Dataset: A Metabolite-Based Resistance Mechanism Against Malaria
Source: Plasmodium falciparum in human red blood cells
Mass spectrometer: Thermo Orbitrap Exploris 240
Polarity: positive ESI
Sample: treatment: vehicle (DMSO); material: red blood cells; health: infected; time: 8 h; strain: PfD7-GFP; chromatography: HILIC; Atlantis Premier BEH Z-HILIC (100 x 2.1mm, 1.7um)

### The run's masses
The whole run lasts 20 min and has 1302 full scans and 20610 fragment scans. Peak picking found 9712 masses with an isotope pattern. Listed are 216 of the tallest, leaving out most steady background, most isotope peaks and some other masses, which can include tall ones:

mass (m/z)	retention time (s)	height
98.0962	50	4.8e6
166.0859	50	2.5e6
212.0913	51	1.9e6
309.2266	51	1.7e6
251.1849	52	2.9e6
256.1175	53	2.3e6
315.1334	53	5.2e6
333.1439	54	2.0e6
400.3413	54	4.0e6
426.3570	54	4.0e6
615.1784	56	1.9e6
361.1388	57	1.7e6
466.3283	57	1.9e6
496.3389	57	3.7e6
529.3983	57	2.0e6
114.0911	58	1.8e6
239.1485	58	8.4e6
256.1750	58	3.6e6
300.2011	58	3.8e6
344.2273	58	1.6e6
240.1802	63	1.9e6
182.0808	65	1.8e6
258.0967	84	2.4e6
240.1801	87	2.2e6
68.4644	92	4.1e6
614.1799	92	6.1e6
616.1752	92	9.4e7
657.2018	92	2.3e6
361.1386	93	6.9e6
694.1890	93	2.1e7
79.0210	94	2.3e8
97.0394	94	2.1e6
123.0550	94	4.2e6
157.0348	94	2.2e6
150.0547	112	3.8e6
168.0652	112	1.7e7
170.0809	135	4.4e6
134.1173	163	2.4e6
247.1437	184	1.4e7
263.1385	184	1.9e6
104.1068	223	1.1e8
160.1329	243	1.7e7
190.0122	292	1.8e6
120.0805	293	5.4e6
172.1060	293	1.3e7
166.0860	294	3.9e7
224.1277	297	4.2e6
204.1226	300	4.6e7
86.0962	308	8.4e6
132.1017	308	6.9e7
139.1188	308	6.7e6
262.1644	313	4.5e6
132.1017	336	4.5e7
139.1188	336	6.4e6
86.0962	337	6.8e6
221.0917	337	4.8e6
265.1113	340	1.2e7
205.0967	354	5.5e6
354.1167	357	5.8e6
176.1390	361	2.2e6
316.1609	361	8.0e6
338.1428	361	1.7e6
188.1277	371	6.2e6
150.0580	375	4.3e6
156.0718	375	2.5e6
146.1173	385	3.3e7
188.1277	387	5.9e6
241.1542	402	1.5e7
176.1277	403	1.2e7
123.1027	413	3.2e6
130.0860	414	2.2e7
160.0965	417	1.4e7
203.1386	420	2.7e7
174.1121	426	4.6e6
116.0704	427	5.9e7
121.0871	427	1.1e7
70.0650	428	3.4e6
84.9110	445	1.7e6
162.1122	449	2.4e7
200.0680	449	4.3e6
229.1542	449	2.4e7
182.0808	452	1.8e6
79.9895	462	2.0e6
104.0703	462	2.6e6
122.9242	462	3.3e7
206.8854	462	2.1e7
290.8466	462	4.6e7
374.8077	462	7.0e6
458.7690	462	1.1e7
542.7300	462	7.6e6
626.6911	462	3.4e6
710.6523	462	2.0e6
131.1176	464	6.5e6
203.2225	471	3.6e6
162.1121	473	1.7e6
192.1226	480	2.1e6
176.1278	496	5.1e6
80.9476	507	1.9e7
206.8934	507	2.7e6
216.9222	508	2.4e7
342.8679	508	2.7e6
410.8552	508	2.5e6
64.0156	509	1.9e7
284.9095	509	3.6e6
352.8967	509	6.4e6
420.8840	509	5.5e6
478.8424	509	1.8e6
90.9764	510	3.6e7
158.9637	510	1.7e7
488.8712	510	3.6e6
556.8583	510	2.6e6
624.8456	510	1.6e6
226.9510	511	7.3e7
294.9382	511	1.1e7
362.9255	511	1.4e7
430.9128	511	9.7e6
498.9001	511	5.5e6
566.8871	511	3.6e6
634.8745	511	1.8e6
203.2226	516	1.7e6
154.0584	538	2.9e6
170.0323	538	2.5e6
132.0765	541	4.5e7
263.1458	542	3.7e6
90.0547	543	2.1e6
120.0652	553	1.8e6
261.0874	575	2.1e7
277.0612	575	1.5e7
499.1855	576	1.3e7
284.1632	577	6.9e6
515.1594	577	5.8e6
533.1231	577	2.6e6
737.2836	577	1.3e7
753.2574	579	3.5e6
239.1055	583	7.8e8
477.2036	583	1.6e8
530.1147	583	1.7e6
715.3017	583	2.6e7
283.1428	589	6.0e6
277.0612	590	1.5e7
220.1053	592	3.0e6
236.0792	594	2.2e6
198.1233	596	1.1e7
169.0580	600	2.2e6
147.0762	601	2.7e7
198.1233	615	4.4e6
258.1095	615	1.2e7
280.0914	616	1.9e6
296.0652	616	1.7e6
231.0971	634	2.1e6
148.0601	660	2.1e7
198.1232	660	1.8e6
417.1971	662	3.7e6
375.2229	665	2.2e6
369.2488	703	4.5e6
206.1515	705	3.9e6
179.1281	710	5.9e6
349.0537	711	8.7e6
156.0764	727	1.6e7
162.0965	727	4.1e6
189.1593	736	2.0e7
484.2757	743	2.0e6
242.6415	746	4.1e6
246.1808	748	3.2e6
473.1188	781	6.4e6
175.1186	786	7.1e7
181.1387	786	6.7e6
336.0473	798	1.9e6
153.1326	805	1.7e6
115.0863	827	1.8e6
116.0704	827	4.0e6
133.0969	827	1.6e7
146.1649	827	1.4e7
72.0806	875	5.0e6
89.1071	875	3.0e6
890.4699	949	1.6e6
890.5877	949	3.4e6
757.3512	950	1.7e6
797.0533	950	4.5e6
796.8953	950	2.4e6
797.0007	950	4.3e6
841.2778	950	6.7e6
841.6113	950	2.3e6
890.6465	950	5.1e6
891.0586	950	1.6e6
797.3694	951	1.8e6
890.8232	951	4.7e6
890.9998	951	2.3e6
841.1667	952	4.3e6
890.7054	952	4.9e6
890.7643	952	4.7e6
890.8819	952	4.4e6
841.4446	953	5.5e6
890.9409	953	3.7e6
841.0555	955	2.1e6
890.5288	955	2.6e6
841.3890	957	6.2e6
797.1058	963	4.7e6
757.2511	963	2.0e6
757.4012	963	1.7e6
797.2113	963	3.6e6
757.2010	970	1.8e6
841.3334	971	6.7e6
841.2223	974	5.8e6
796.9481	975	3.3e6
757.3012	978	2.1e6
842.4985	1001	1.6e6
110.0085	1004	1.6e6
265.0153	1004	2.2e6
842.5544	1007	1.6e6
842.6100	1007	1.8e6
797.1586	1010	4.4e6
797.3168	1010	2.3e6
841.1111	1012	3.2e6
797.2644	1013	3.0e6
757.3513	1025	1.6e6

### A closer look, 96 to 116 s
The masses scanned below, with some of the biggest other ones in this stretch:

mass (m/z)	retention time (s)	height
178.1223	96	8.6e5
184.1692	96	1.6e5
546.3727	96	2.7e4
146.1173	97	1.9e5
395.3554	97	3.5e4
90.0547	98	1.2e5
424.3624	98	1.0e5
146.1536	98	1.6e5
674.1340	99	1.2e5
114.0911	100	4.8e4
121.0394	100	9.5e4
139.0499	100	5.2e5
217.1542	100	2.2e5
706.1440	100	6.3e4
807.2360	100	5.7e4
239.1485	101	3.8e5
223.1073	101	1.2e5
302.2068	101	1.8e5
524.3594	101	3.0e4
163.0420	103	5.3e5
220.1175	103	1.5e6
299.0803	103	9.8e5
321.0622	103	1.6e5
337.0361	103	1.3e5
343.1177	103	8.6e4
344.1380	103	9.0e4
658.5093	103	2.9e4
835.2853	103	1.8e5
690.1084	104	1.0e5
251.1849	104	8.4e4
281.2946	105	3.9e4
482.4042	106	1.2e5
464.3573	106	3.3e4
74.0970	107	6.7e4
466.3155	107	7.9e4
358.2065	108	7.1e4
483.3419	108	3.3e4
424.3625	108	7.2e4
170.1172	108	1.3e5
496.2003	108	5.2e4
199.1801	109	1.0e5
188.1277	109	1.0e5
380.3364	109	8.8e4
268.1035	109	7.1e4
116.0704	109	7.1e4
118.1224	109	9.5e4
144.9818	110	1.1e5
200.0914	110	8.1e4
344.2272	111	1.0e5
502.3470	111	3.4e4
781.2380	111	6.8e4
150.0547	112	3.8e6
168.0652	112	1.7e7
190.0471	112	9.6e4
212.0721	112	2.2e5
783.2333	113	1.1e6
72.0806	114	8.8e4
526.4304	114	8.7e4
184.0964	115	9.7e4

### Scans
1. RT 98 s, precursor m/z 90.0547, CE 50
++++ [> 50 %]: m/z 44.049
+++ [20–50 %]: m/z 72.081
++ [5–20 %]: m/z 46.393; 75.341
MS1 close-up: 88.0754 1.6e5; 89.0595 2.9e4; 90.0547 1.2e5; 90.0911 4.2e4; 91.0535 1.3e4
Likely formula C3H7NO2 ([M+H]+, ion C3H8NO2+). Class: Carboxylic acids and derivatives.
Peak formulas, by exact mass: 44.049: C2H6N+ loss of CH2O2
Possible structures for C3H7NO2 [M+H]+ (probability): Alanine, CC(N)C(=O)O: 0.26; Sarcosine, CNCC(=O)O: 0.13; none of these: 0.61

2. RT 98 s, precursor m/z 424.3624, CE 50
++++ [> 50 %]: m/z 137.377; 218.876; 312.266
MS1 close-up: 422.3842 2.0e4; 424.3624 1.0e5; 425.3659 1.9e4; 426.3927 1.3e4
Tentative composition C22H50NO6+. A better scan would help confirm this. Much of the strong signal is not assigned to this ion.

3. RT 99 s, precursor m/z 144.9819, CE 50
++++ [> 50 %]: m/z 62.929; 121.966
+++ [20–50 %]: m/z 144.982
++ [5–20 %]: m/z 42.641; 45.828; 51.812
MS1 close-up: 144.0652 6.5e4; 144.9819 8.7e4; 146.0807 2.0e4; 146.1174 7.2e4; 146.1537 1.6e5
Likely inorganic or metal-containing ion.

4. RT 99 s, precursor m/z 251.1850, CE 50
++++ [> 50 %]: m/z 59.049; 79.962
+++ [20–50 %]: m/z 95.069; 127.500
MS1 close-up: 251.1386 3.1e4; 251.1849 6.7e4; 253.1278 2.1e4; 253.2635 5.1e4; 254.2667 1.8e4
Tentative composition C12H27O5+. Much of the strong signal is not assigned to this ion.

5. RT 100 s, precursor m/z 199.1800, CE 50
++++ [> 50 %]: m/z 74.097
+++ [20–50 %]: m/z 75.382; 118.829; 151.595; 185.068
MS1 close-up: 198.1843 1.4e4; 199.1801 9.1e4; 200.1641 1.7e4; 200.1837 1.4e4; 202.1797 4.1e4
Ion formula C11H23N2O+; adduct and structure open. A better scan would help confirm this. Much of the strong signal is not assigned to this ion.

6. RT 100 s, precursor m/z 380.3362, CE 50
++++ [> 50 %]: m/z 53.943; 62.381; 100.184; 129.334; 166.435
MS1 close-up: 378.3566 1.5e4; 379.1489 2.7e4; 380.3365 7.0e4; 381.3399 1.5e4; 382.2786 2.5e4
Tentative composition C20H46NO5+. A better scan would help confirm this. Much of the strong signal is not assigned to this ion.

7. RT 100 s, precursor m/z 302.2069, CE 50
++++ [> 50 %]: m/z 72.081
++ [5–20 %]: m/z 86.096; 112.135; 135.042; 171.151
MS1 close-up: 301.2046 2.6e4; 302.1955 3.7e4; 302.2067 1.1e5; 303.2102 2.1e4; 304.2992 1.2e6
Tentative composition C14H28N3O4+. A better scan would help confirm this.
Peak formulas, by exact mass: 72.081: C4H10N+; 86.096: C5H12N+; 135.042: C6H5N3O+•

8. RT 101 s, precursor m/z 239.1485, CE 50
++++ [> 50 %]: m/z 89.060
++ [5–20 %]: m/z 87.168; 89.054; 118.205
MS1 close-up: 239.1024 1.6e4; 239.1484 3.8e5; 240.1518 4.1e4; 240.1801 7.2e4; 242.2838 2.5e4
Likely formula C10H22O6 ([M+H]+, ion C10H23O6+). A better scan would help confirm this.
Peak formulas, by exact mass: 89.060: C4H9O2+
Possible structures for C10H22O6 [M+H]+ (probability): pentaethylene glycol, OCCOCCOCCOCCOCCO: 0.47; none of these: 0.53

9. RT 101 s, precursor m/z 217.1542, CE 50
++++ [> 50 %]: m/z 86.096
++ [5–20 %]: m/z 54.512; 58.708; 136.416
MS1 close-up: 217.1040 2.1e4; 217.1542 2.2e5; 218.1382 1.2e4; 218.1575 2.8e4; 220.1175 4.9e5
Likely formula C10H20N2O3 ([M+H]+, ion C10H21N2O3+). A better scan would help confirm this.
Peak formulas, by exact mass: 86.096: C5H12N+

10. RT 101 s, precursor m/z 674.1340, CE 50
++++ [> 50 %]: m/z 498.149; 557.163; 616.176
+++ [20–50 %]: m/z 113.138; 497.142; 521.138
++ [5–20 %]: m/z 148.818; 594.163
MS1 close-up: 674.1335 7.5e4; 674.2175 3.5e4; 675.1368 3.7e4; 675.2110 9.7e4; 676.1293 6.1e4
No formula scored well. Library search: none.

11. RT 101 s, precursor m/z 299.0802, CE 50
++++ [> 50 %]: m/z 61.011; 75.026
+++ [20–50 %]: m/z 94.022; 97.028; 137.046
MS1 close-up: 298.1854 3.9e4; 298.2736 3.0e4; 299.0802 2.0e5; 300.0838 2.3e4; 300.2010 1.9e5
[M+H]+ of C11H14N4O4S; probably 5'-Methylthioinosine, CSCC1OC(n2cnc3c(=O)[nH]cnc32)C(O)C1O or a near isomer. Class: 5'-deoxyribonucleosides.
Peak formulas, by exact mass: 61.011: C2H5S+; 75.026: C3H7S+; 97.028: C5H5O2+; 137.046: C5H5N4O+
Possible structures for C11H14N4O4S [M+H]+ (probability): 5'-Methylthioinosine, CSCC1OC(n2cnc3c(=O)[nH]cnc32)C(O)C1O: 0.41; CSC1OC(Cn2cnc3c(=O)[nH]cnc32)C(O)C1O: 0.03; none of these: 0.56

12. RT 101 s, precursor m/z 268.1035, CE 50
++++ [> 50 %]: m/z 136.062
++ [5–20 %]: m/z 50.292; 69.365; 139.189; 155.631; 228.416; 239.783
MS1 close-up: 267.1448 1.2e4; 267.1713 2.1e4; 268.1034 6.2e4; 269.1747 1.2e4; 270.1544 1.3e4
Ion formula C10H14N5O4+; adduct and structure open. A better scan would help confirm this.
Peak formulas, by exact mass: 136.062: C5H6N5+
Possible structures for C10H13N5O4 [M+H]+ (probability): 2-(hydroxymethyl)-5-(2-imino-1H-purin-9-yl)oxolane-3,4-diol, N=c1nc2c(c[nH]1)ncn2C1OC(CO)C(O)C1O: 0.14; Adenosine, Nc1ncnc2c1ncn2C1OC(CO)C(O)C1O: 0.05; 2-(6-aminopurin-9-yl)oxane-3,4,5-triol, Nc1ncnc2c1ncn2C1OCC(O)C(O)C1O: 0.04; none of these: 0.77

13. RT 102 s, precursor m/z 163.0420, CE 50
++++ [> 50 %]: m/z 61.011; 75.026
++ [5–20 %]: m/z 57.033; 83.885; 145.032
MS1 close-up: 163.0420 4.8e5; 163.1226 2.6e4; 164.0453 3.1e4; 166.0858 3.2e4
Ion formula C6H11O3S+; adduct and structure open.
Peak formulas, by exact mass: 57.033: C3H5O+; 61.011: C2H5S+; 75.026: C3H7S+ loss of C3H4O3; 145.032: C6H9O2S+ loss of H2O
Possible structures for C6H10O3S [M+H]+ (probability): CSC(=O)C(C)OC(C)=O: 0.10; none of these: 0.90

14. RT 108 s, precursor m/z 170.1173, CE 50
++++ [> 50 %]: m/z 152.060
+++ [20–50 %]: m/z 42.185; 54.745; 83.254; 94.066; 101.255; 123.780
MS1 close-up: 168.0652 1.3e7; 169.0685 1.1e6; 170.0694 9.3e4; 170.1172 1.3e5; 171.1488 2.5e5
Tentative composition C9H16NO2+. Much of the strong signal is not assigned to this ion. The spectrum may be mixed.

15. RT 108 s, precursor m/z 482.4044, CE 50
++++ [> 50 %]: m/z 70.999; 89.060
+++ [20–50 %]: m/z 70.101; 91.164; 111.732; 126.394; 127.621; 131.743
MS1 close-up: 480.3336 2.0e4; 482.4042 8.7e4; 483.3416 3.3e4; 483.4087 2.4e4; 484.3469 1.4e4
Ion formula C25H56NO7+; adduct and structure open. A better scan would help confirm this. Much of the strong signal is not assigned to this ion.

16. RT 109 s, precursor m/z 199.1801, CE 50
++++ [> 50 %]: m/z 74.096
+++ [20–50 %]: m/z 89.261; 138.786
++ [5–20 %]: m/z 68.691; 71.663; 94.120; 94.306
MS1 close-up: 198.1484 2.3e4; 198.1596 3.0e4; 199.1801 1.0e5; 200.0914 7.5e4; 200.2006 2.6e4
Ion formula C11H23N2O+; adduct and structure open. A better scan would help confirm this.

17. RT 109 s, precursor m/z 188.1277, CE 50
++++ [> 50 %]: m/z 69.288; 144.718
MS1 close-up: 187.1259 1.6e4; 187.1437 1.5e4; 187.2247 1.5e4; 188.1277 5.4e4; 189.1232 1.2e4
Ion formula C9H18NO3+; adduct and structure open. A better scan would help confirm this. Much of the strong signal is not assigned to this ion.

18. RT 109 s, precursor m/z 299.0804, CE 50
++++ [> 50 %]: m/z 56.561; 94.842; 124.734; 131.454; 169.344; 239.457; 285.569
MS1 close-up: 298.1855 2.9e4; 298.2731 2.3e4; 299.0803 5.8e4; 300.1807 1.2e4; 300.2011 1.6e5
Ion formula C11H15N4O4S+; adduct and structure open. A better scan would help confirm this. Much of the strong signal is not assigned to this ion.

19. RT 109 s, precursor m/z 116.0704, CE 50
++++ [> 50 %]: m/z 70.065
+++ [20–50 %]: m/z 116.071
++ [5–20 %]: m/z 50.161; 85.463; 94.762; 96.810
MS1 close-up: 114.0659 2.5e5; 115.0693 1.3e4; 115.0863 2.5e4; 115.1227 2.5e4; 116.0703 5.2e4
Likely formula C5H9NO2 ([M+H]+, ion C5H10NO2+). Class: Carboxylic acids and derivatives. A better scan would help confirm this.
Peak formulas, by exact mass: 70.065: C4H8N+ loss of CH2O2; 116.071: precursor
Possible structures for C5H9NO2 [M+H]+ (probability): Proline, O=C(O)C1CCCN1: 0.33; none of these: 0.67

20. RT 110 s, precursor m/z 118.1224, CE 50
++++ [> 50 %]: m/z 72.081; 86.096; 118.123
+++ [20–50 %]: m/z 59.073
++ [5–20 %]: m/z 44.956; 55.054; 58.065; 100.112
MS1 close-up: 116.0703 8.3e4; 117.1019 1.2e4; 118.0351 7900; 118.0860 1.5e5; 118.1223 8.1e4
Likely formula C6H15NO ([M+H]+, ion C6H16NO+). The spectrum may be mixed.
Peak formulas, by exact mass: 55.054: C4H7+; 58.065: C3H8N+ loss of C3H8O; 72.081: C4H10N+ loss of C2H6O; 86.096: C5H12N+ loss of CH4O; 100.112: C6H14N+ loss of H2O; 118.123: precursor

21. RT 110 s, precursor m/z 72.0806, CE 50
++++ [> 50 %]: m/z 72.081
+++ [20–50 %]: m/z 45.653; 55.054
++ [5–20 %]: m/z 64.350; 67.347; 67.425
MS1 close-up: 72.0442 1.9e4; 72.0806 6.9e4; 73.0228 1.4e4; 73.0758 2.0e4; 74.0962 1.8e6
Ion formula C4H10N+; adduct and structure open. A better scan would help confirm this.

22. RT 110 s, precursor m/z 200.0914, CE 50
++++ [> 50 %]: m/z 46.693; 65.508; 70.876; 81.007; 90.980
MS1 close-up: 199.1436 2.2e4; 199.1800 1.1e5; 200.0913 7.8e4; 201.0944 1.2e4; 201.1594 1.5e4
Ion formula C9H14NO4+; adduct and structure open. A better scan would help confirm this. Much of the strong signal is not assigned to this ion.

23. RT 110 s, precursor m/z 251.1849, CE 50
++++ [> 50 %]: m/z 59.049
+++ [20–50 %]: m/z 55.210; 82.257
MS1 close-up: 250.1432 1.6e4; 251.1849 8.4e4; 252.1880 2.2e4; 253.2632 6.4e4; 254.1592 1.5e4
Ion formula C12H27O5+; adduct and structure open. A better scan would help confirm this.
Peak formulas, by exact mass: 59.049: C3H7O+
Possible structures for C12H26O5 [M+H]+ (probability): Tetrapropylene glycol, CC(O)COC(C)COC(C)COC(C)CO: 0.30; none of these: 0.70

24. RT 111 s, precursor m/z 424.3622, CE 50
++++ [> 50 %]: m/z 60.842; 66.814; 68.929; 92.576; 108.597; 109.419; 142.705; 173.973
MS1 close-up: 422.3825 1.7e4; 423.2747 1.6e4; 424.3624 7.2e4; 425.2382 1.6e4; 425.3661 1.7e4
Tentative composition C22H50NO6+. A better scan would help confirm this. Much of the strong signal is not assigned to this ion.

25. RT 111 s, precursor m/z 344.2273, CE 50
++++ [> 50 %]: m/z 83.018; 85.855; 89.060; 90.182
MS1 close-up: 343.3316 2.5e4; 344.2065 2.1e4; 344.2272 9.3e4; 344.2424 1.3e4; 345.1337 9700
Tentative composition C14H34NO8+. A better scan would help confirm this. Much of the strong signal is not assigned to this ion.

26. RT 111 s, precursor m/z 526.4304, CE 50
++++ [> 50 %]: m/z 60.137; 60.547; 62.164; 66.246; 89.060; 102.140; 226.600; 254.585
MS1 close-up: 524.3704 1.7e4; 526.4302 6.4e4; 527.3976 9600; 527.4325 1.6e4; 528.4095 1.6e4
Tentative composition C27H60NO8+. A better scan would help confirm this. Much of the strong signal is not assigned to this ion.

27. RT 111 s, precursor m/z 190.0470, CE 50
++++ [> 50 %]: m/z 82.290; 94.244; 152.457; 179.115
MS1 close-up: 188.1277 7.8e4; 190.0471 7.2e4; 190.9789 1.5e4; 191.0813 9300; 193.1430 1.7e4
Ion formula C8H9NNaO3+; adduct and structure open. Another ion of the same compound would help confirm this. Much of the strong signal is not assigned to this ion.

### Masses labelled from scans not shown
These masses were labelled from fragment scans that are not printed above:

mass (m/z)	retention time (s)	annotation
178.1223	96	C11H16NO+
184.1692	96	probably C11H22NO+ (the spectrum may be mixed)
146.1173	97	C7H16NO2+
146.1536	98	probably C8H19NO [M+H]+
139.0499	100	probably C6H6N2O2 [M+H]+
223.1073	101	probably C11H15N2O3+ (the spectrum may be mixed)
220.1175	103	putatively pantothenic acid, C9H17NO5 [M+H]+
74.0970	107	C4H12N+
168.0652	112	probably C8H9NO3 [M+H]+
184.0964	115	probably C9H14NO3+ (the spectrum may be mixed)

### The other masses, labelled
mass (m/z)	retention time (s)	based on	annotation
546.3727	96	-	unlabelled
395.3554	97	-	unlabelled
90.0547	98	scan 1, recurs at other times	probably C3H7NO2 [M+H]+ (perhaps background, or a peak's tail)
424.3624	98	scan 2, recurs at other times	tentatively C22H50NO6+ (the spectrum may be mixed) (perhaps background, or a peak's tail)
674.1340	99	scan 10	unlabelled
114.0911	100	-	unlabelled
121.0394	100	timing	probably [M+H-H2O]+ of the molecule that gives 139.0499 (C6H6N2O2)
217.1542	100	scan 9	probably C10H20N2O3 [M+H]+
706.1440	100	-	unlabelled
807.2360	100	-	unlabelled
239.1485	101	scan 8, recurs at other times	probably C10H22O6 [M+H]+ (perhaps background, or a peak's tail)
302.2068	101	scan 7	tentatively C14H28N3O4+
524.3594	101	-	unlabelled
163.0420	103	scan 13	C6H11O3S+
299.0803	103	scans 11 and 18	likely 5'-Methylthioinosine or an isomer, C11H14N4O4S [M+H]+
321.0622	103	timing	probably [M+Na]+ of the molecule that gives 299.0803 (likely 5'-Methylthioinosine or an isomer)
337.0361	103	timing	probably [M+K]+ of the molecule that gives 299.0803 (likely 5'-Methylthioinosine or an isomer)
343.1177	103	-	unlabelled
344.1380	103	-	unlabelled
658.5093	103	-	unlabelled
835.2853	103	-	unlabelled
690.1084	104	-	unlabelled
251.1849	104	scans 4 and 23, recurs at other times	tentatively C12H27O5+ (the spectrum may be mixed) (perhaps background, or a peak's tail)
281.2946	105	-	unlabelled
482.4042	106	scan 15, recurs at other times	probably C25H56NO7+ (the spectrum may be mixed) (perhaps background, or a peak's tail)
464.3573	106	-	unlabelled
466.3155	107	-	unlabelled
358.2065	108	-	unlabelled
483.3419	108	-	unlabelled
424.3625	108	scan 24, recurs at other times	tentatively C22H50NO6+ (the spectrum may be mixed) (perhaps background, or a peak's tail)
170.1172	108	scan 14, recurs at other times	tentatively C9H16NO2+ (the spectrum may be mixed) (perhaps background, or a peak's tail)
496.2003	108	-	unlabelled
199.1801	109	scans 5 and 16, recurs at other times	probably C11H23N2O+ (the spectrum may be mixed) (perhaps background, or a peak's tail)
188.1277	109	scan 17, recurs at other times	probably C9H18NO3+ (the spectrum may be mixed) (perhaps background, or a peak's tail)
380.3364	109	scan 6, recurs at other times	tentatively C20H46NO5+ (the spectrum may be mixed) (perhaps background, or a peak's tail)
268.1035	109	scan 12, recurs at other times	probably C10H14N5O4+ (perhaps background, or a peak's tail)
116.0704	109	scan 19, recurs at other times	probably C5H9NO2 [M+H]+ (perhaps background, or a peak's tail)
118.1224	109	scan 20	probably C6H15NO [M+H]+ (the spectrum may be mixed)
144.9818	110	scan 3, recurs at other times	probably an inorganic or metal-containing ion (perhaps background, or a peak's tail)
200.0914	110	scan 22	probably C9H14NO4+ (the spectrum may be mixed)
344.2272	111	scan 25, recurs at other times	tentatively C14H34NO8+ (the spectrum may be mixed) (perhaps background, or a peak's tail)
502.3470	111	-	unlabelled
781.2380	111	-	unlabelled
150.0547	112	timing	probably [M+H-H2O]+ of the molecule that gives 168.0652 (C8H9NO3)
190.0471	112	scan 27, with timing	probably [M+Na]+ of the molecule that gives 168.0652 (C8H9NO3)
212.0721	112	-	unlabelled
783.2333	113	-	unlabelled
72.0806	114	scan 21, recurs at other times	probably C4H10N+ (perhaps background, or a peak's tail)
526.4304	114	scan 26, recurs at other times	tentatively C27H60NO8+ (the spectrum may be mixed) (perhaps background, or a peak's tail)

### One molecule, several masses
- At 100 s, 2 masses probably come from one molecule, C6H6N2O2: 139.0499 [M+H]+ and 121.0394 [M+H-H2O]+.
- At 103 s, 3 masses probably come from one molecule, likely 5'-Methylthioinosine or an isomer (C11H14N4O4S): 299.0803 [M+H]+, 321.0622 [M+Na]+ and 337.0361 [M+K]+.
- At 112 s, 3 masses probably come from one molecule, C8H9NO3: 168.0652 [M+H]+, 190.0471 [M+Na]+ and 150.0547 [M+H-H2O]+.